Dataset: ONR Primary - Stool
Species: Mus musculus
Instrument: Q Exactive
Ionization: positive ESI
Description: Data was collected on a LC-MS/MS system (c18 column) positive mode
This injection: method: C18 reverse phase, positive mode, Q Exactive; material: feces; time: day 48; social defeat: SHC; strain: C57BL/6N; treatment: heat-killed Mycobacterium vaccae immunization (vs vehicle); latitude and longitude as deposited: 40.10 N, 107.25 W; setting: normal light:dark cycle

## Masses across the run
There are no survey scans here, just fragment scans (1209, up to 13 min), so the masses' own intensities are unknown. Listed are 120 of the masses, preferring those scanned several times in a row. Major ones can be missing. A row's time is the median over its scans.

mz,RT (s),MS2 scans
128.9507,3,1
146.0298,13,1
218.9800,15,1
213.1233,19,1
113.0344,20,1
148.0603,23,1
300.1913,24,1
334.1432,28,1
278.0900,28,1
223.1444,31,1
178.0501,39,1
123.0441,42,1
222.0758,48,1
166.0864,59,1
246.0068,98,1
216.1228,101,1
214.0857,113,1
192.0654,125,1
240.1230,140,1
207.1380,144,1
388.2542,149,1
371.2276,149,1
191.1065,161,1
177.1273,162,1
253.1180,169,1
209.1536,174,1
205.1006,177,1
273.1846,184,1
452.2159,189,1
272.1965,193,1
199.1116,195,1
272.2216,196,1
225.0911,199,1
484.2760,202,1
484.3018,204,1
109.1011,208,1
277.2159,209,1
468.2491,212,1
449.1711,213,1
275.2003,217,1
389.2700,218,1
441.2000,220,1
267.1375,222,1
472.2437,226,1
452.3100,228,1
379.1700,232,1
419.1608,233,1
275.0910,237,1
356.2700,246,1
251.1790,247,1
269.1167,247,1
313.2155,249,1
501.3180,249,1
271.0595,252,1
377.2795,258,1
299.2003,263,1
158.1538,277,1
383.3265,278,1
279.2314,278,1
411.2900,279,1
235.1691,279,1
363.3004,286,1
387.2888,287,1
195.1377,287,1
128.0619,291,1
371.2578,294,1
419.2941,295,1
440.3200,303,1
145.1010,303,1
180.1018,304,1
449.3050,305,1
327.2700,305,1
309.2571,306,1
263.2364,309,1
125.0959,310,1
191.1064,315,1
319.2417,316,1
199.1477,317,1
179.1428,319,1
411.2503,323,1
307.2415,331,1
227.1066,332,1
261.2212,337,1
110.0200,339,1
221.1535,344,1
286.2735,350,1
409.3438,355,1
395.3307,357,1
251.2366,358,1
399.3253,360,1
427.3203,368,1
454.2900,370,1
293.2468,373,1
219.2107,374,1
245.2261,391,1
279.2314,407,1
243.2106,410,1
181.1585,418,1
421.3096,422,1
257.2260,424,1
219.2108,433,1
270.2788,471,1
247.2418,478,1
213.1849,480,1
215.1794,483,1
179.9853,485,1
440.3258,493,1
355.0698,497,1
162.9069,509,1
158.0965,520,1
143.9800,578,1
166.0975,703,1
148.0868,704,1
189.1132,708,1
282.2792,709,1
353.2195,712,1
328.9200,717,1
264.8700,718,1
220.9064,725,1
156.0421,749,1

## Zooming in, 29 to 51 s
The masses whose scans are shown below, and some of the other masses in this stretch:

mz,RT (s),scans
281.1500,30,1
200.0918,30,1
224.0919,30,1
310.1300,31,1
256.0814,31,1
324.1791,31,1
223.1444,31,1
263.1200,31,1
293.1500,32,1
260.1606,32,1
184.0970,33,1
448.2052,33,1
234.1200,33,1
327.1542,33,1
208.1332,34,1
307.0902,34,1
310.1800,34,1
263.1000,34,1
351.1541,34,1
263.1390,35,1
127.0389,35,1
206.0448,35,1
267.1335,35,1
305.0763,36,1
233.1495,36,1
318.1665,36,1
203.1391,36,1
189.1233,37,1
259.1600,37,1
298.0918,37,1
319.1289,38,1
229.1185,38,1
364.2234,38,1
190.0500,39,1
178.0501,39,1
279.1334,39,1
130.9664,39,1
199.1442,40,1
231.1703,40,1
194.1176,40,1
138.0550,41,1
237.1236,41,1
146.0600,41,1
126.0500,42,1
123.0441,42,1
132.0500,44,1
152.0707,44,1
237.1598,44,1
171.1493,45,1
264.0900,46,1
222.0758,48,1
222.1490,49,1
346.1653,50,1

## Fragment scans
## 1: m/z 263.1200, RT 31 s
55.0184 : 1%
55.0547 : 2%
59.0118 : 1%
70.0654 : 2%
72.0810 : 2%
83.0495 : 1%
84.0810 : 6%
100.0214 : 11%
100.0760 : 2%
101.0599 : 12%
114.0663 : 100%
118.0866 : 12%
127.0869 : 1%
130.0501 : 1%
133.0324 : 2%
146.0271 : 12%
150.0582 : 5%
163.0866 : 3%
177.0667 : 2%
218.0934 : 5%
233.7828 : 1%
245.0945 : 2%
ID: By mass alone: 118.0866 C5H12NO2+, 84.0810 C5H10N+. No formula scored well. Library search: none.

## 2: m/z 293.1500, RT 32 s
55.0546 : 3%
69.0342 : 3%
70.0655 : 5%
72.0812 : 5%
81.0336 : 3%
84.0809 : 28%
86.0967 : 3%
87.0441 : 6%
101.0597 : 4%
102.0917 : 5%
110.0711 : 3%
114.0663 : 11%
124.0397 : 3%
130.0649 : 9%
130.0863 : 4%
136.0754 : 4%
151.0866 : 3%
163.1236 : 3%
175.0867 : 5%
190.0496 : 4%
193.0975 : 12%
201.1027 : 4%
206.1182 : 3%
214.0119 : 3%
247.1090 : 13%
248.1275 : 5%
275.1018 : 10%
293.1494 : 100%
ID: Losses from the precursor: C2H6O to 247.1090. By mass alone: 163.1236 C10H15N2+, 151.0866 C8H11N2O+, 136.0754 C8H10NO+, 130.0863 C6H12NO2+, 130.0649 C9H8N+, 124.0397 C6H6NO2+, 114.0663 C4H8N3O+, 110.0711 C5H8N3+, 102.0917 C5H12NO+, 101.0597 C5H9O2+, 87.0441 C4H7O2+, 86.0967 C5H12N+, 84.0809 C5H10N+, 81.0336 C5H5O+, 72.0812 C4H10N+, 70.0655 C4H8N+, 55.0546 C4H7+. Possible markers: 130.0649 (indole methylene), 84.0809 (lysine or pipecolate immonium), 70.0655 (proline immonium). No formula scored well. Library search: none.

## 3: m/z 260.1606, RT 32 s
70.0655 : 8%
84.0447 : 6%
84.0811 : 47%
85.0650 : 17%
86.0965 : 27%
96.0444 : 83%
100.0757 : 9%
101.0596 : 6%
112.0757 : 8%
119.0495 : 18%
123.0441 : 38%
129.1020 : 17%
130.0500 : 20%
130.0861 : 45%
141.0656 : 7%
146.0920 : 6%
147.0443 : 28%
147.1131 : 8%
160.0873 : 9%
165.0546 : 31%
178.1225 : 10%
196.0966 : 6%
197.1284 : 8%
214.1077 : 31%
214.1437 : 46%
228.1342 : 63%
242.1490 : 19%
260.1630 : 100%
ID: Losses from the precursor: CH4O to 228.1342. Candidate ion formulas, none certain: C11H22N3O4+, score 0.79. The first would be C11H21N3O4 as [M+H]+. If C11H22N3O4+: fragment formulas: 242.1490 C11H20N3O3+, 228.1342 C10H18N3O3+, 214.1077 C10H16NO4+, 197.1284 C10H17N2O2+, 196.0966 C10H14NO3+, 160.0873 C9H10N3+, 147.1131 C6H15N2O2+, 146.0920 C5H12N3O2+, 141.0656 C6H9N2O2+, 130.0861 C6H12NO2+, 130.0500 C5H8NO3+, 129.1020 C6H13N2O+, 123.0441 C7H7O2+, 119.0495 C8H7O+, 112.0757 C6H10NO+, 101.0596 C5H9O2+, 100.0757 C5H10NO+, 96.0444 C5H6NO+, 86.0965 C5H12N+, 85.0650 C5H9O+, 84.0811 C5H10N+, 84.0447 C4H6NO+, 70.0655 C4H8N+. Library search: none.

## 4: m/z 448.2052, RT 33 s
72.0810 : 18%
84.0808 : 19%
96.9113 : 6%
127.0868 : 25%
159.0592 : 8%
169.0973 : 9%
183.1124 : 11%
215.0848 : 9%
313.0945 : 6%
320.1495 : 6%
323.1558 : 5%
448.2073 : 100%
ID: By mass alone: 169.0973 C8H13N2O2+, 127.0868 C6H11N2O+, 84.0808 C5H10N+, 72.0810 C4H10N+. Possible markers: 84.0808 (lysine or pipecolate immonium). No formula scored well. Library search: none.

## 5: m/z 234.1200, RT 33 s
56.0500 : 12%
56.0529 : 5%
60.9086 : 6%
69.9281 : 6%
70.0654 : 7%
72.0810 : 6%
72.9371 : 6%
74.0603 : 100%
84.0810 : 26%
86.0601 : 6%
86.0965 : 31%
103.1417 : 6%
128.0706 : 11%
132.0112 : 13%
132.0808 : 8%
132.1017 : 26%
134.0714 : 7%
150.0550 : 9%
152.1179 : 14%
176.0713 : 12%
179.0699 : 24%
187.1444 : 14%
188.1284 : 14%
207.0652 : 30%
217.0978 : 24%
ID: By mass alone: 152.1179 C8H14N3+, 132.1017 C6H14NO2+, 128.0706 C6H10NO2+, 86.0965 C5H12N+, 86.0601 C4H8NO+, 84.0810 C5H10N+, 74.0603 C3H8NO+, 72.0810 C4H10N+, 70.0654 C4H8N+, 56.0500 C3H6N+. Possible markers: 86.0965 (leucine or isoleucine immonium), 84.0810 (lysine or pipecolate immonium). No formula scored well. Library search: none.

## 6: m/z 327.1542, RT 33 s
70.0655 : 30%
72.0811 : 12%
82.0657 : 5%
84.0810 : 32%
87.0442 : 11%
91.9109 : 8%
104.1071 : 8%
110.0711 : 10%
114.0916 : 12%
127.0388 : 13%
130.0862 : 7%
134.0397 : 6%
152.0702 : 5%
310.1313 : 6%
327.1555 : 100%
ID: Formula only (level 4): C15H22N2O6, [M+H]+.
Peak assignments: m/z 70.0655 C4H8N+ | m/z 72.0811 C4H10N+ | m/z 82.0657 C5H8N+ | m/z 84.0810 C5H10N+ | m/z 87.0442 C4H7O2+ | m/z 104.1071 C5H14NO+ | m/z 114.0916 C6H12NO+ | m/z 127.0388 C6H7O3+ | m/z 130.0862 C6H12NO2+ | m/z 152.0702 C8H10NO2+ | m/z 327.1555 precursor

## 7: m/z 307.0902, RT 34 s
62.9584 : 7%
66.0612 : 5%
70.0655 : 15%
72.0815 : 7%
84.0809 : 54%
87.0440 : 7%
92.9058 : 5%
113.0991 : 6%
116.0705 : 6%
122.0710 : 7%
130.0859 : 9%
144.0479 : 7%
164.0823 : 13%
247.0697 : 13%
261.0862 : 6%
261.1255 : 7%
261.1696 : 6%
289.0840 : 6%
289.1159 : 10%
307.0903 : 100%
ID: Best ion formula, uncertain: C12H16N2NaO6+. This scan alone may not settle the call. Estimated probability 0.70.
Peak assignments: m/z 70.0655 C4H8N+ | m/z 72.0815 C4H10N+ | m/z 84.0809 C5H10N+ | m/z 87.0440 C4H7O2+ | m/z 116.0705 C5H10NO2+ | m/z 130.0859 C6H12NO2+ | m/z 164.0823 C10H12O2+• | m/z 247.0697 C10H12N2NaO4+ loss of C2H4O2 | m/z 307.0903 precursor

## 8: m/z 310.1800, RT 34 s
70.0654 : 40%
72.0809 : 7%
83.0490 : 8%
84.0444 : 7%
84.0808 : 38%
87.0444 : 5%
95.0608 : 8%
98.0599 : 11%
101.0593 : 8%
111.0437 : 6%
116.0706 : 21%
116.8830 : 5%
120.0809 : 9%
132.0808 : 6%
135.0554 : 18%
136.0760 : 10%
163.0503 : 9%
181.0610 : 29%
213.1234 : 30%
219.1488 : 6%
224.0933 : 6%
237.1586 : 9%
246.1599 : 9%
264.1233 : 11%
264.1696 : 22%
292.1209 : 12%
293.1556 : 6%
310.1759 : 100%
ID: By mass alone: 136.0760 C8H10NO+, 132.0808 C9H10N+, 120.0809 C8H10N+, 116.0706 C5H10NO2+, 111.0437 C6H7O2+, 101.0593 C5H9O2+, 98.0599 C5H8NO+, 95.0608 C5H7N2+, 87.0444 C4H7O2+, 84.0808 C5H10N+, 84.0444 C4H6NO+, 83.0490 C5H7O+, 72.0809 C4H10N+, 70.0654 C4H8N+. Possible markers: 136.0760 (tyrosine immonium), 120.0809 (phenylalanine immonium), 84.0808 (lysine or pipecolate immonium). Candidate ion formulas, none certain: C12H28N3O4S+, score 0.16. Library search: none.

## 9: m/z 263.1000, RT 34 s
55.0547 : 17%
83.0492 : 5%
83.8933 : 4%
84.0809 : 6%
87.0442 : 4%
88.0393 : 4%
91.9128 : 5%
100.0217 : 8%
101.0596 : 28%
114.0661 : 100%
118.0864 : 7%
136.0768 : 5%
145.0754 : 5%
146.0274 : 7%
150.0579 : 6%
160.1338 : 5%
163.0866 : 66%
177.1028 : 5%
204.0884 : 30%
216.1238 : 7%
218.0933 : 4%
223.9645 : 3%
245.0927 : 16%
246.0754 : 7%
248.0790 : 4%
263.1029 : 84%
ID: Best ion formula, uncertain: C11H16N2NaO4+. Estimated probability 0.88. Likely class: Carboxylic acids and derivatives. This ion alone may not settle the call.
Peak assignments: m/z 55.0547 C4H7+ | m/z 83.0492 C5H7O+ | m/z 84.0809 C5H10N+ | m/z 87.0442 C4H7O2+ | m/z 88.0393 C3H6NO2+ | m/z 101.0596 C5H9O2+ | m/z 118.0864 C5H12NO2+ | m/z 145.0754 C9H9N2+ | m/z 163.0866 C9H11N2O+ | m/z 177.1028 C10H13N2O+ loss of CH3NaO3 | m/z 204.0884 C11H12N2O2+• | m/z 263.1029 precursor

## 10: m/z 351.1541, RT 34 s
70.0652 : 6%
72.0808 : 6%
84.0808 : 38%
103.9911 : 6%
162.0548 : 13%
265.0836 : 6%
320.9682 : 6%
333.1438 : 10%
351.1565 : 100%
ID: Losses from the precursor: H2O to 333.1438. Candidate ion formulas, none certain: C17H23N2O6+, score 0.81. The first would be C17H22N2O6 as [M+H]+. If C17H23N2O6+: peaks explained: 333.1438 C17H21N2O5+, 162.0548 C9H8NO2+, 84.0808 C5H10N+, 72.0808 C4H10N+, 70.0652 C4H8N+. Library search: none.

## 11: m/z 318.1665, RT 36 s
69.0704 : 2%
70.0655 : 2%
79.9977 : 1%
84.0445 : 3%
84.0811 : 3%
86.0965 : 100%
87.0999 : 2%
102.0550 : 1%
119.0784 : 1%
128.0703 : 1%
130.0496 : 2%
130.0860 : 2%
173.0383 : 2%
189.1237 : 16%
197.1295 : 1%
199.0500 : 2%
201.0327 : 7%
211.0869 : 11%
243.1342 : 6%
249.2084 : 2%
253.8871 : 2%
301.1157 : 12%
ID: Likely formula C13H23N3O6 ([M+H]+, ion C13H24N3O6+). Estimated probability 0.94.
Peak assignments: m/z 86.0965 C5H12N+ | m/z 189.1237 C8H17N2O3+ | m/z 243.1342 C11H19N2O4+ loss of C2H5NO2
Candidates for C13H23N3O6 [M+H]+, with the chance of each: 0.16 gamma-Glu-Leu-Gly, CC(C)CC(NC(=O)CCC(N)C(=O)O)C(=O)NCC(=O)O | 0.84 other

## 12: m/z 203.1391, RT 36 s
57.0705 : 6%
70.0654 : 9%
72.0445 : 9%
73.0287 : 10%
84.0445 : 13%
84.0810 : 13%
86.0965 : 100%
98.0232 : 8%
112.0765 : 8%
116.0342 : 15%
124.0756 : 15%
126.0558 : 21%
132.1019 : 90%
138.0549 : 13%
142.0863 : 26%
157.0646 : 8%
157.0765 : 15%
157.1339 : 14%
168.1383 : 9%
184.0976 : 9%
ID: Likely formula C9H18N2O3 ([M+H]+, ion C9H19N2O3+). Estimated probability 0.94.
Peak assignments: m/z 57.0705 C4H9+ | m/z 70.0654 C4H8N+ | m/z 72.0445 C3H6NO+ | m/z 73.0287 C3H5O2+ | m/z 84.0445 C4H6NO+ | m/z 84.0810 C5H10N+ | m/z 86.0965 C5H12N+ | m/z 98.0232 C4H4NO2+ | m/z 112.0765 C6H10NO+ loss of C3H9NO2 | m/z 116.0342 C4H6NO3+ loss of C5H13N | m/z 124.0756 C7H10NO+ | m/z 126.0558 C6H8NO2+ | m/z 132.1019 C6H14NO2+ loss of C3H5NO | m/z 142.0863 C7H12NO2+ loss of C2H7NO | m/z 157.1339 C8H17N2O+ loss of CH2O2

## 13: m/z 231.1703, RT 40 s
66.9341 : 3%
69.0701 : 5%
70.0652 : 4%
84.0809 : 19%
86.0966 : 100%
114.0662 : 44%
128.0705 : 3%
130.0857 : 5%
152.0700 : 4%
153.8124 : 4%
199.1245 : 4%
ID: Likely formula C11H22N2O3 ([M+H]+, ion C11H23N2O3+). Estimated probability 0.90.
Peak assignments: m/z 69.0701 C5H9+ | m/z 84.0809 C5H10N+ | m/z 86.0966 C5H12N+ | m/z 130.0857 C6H12NO2+

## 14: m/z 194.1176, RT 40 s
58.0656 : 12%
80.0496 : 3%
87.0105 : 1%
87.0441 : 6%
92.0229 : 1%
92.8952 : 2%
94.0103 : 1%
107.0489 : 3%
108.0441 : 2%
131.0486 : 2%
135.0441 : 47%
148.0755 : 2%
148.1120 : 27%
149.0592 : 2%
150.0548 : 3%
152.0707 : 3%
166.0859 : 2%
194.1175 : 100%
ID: Likely formula C11H15NO2 ([M+H]+, ion C11H16NO2+). Estimated probability 0.98.
Peak assignments: m/z 58.0656 C3H8N+ | m/z 80.0496 C5H6N+ | m/z 87.0441 C4H7O2+ | m/z 107.0489 C7H7O+ loss of C4H9NO | m/z 131.0486 C9H7O+ | m/z 135.0441 C8H7O2+ loss of C3H9N | m/z 148.1120 C10H14N+ loss of CH2O2 | m/z 150.0548 C8H8NO2+ loss of C3H8 | m/z 152.0707 C8H10NO2+ loss of C3H6 | m/z 166.0859 C9H12NO2+ loss of C2H4 | m/z 194.1175 precursor
Candidates for C11H15NO2 [M+H]+, with the chance of each: 0.22 2-phenyl-2-(propylamino)acetic acid, CCCNC(C(=O)O)c1ccccc1 | 0.04 2-phenyl-2-(propan-2-ylamino)acetic acid, CC(C)NC(C(=O)O)c1ccccc1 | 0.74 other

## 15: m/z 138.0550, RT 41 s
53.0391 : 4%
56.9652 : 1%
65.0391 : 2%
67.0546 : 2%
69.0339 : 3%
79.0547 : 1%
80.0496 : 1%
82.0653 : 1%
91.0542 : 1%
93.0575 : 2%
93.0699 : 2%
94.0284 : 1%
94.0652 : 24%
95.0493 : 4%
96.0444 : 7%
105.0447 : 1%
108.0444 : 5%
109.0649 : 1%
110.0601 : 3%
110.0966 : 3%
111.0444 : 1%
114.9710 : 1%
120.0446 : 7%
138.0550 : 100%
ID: Ion formula C7H8NO2+; adduct and structure open. Estimated probability 1.00.
Peak assignments: m/z 53.0391 C4H5+ loss of C3H3NO2 | m/z 65.0391 C5H5+ loss of C2H3NO2 | m/z 67.0546 C5H7+ loss of C2HNO2 | m/z 69.0339 C4H5O+ loss of C3H3NO | m/z 94.0652 C6H8N+ loss of CO2 | m/z 95.0493 C6H7O+ loss of HNCO | m/z 96.0444 C5H6NO+ loss of C2H2O | m/z 108.0444 C6H6NO+ loss of CH2O | m/z 110.0601 C6H8NO+ loss of CO | m/z 120.0446 C7H6NO+ loss of H2O | m/z 138.0550 precursor

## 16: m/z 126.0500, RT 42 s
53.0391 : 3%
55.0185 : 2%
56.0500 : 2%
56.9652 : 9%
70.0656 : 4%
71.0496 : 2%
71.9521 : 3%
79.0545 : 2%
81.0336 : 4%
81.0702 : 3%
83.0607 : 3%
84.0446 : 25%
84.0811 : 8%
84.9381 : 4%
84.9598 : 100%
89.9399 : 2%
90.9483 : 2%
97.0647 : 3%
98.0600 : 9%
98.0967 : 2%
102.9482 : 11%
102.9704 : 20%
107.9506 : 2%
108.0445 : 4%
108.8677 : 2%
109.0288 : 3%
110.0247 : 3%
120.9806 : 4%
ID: No formula scored well. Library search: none.

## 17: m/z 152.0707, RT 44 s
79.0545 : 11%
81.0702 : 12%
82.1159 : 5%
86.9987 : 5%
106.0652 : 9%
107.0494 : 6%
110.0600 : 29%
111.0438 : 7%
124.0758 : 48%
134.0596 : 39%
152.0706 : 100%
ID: Ion formula C8H10NO2+; adduct and structure open. Estimated probability 1.00.
Peak assignments: m/z 79.0545 C6H7+ loss of C2H3NO2 | m/z 81.0702 C6H9+ loss of C2HNO2 | m/z 106.0652 C7H8N+ loss of CH2O2 | m/z 107.0494 C7H7O+ loss of CH3NO | m/z 110.0600 C6H8NO+ loss of C2H2O | m/z 111.0438 C6H7O2+ loss of C2H3N | m/z 124.0758 C7H10NO+ loss of CO | m/z 134.0596 C8H8NO+ loss of H2O | m/z 152.0706 precursor

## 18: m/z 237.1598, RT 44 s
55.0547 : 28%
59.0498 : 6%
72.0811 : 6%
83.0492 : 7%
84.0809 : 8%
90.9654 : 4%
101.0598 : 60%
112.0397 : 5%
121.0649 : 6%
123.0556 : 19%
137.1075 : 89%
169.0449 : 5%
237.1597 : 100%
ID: Ion formula C13H21N2O2+; adduct and structure open. Estimated probability 0.98.
Peak assignments: m/z 55.0547 C4H7+ | m/z 59.0498 C3H7O+ | m/z 72.0811 C4H10N+ | m/z 83.0492 C5H7O+ | m/z 84.0809 C5H10N+ | m/z 101.0598 C5H9O2+ | m/z 112.0397 C5H6NO2+ | m/z 121.0649 C8H9O+ | m/z 123.0556 C6H7N2O+ | m/z 137.1075 C8H13N2+ | m/z 237.1597 precursor

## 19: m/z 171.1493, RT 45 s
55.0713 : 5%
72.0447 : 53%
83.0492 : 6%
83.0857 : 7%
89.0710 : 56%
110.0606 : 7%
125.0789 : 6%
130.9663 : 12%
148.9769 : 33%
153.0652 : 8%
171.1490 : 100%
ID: Likely formula C9H18N2O ([M+H]+, ion C9H19N2O+). Estimated probability 0.95.
Peak assignments: m/z 72.0447 C3H6NO+ loss of C6H13N | m/z 83.0492 C5H7O+ loss of C4H12N2 | m/z 83.0857 C6H11+ loss of C3H8N2O | m/z 89.0710 C3H9N2O+ loss of C6H10 | m/z 171.1490 precursor
Candidates for C9H18N2O [M+H]+, with the chance of each: 0.27 3-Cyclohexyl-1,1-dimethylurea, CN(C)C(=O)NC1CCCCC1 | 0.73 other

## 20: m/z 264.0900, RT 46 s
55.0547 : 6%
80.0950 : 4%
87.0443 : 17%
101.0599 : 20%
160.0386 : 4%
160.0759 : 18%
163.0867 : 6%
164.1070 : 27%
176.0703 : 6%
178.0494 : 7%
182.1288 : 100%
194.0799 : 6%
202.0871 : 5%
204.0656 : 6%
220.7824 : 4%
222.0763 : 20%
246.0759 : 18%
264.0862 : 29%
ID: By mass alone: 101.0599 C5H9O2+, 87.0443 C4H7O2+, 55.0547 C4H7+. No formula scored well. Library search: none.

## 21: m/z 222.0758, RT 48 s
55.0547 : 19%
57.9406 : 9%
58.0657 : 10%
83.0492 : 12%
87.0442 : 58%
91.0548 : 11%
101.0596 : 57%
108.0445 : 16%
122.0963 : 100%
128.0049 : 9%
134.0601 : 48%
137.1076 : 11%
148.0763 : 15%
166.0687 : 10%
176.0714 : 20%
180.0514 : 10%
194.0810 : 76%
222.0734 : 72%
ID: Ion formula C11H12NO4+; adduct and structure open. Estimated probability 1.00.
Peak assignments: m/z 55.0547 C4H7+ | m/z 58.0657 C3H8N+ | m/z 83.0492 C5H7O+ | m/z 87.0442 C4H7O2+ | m/z 91.0548 C7H7+ | m/z 101.0596 C5H9O2+ | m/z 108.0445 C6H6NO+ | m/z 122.0963 C8H12N+ loss of C3O4 | m/z 134.0601 C8H8NO+ loss of C3H4O3 | m/z 148.0763 C9H10NO+ loss of C2H2O3 | m/z 176.0714 C10H10NO2+ loss of CH2O2 | m/z 194.0810 C10H12NO3+ loss of CO

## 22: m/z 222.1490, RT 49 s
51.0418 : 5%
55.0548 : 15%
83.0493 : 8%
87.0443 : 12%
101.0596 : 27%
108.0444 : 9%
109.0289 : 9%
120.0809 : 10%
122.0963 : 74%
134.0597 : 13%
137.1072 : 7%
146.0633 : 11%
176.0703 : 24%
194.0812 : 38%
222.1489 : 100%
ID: Best ion formula, uncertain: C13H20NO2+. This scan alone may not settle the call. Estimated probability 0.90.
Peak assignments: m/z 55.0548 C4H7+ | m/z 83.0493 C5H7O+ | m/z 87.0443 C4H7O2+ | m/z 101.0596 C5H9O2+ | m/z 108.0444 C6H6NO+ | m/z 109.0289 C6H5O2+ | m/z 120.0809 C8H10N+ | m/z 122.0963 C8H12N+ | m/z 134.0597 C8H8NO+ loss of C5H12O | m/z 222.1489 precursor

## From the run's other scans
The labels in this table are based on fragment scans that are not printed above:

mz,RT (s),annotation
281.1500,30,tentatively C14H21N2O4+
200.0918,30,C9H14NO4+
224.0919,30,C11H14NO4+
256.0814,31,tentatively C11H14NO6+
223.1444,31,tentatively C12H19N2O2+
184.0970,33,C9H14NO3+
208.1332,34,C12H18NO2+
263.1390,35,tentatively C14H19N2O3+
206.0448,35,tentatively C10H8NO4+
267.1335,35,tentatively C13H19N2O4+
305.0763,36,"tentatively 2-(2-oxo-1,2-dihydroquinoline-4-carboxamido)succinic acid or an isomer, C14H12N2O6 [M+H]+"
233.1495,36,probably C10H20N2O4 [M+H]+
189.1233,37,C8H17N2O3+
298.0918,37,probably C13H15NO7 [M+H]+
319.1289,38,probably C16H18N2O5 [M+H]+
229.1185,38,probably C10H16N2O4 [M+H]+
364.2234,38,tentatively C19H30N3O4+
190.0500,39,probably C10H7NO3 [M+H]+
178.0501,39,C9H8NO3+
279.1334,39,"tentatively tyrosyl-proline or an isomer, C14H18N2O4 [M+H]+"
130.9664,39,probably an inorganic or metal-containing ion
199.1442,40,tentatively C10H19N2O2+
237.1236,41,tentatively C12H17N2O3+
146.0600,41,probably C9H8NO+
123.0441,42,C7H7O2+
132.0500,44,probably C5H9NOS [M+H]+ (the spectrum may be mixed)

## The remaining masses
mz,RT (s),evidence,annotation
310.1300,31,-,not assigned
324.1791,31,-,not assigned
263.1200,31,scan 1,not assigned
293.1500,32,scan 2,not assigned
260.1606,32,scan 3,not assigned
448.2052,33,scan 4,not assigned
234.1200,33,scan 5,not assigned
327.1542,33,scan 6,probably C15H22N2O6 [M+H]+
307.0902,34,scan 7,tentatively C12H16N2NaO6+
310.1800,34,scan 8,not assigned
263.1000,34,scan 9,tentatively C11H16N2NaO4+
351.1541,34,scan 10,not assigned
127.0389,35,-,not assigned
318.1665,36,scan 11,probably C13H23N3O6 [M+H]+
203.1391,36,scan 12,probably C9H18N2O3 [M+H]+
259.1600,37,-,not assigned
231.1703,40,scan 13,probably C11H22N2O3 [M+H]+
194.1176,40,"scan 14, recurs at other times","probably C11H15NO2 [M+H]+ (perhaps background, or a peak's tail)"
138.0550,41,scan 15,C7H8NO2+
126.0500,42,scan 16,not assigned
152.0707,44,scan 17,C8H10NO2+
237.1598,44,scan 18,C13H21N2O2+
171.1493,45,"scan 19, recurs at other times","probably C9H18N2O [M+H]+ (perhaps background, or a peak's tail)"
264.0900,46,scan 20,not assigned
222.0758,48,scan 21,C11H12NO4+
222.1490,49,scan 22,tentatively C13H20NO2+
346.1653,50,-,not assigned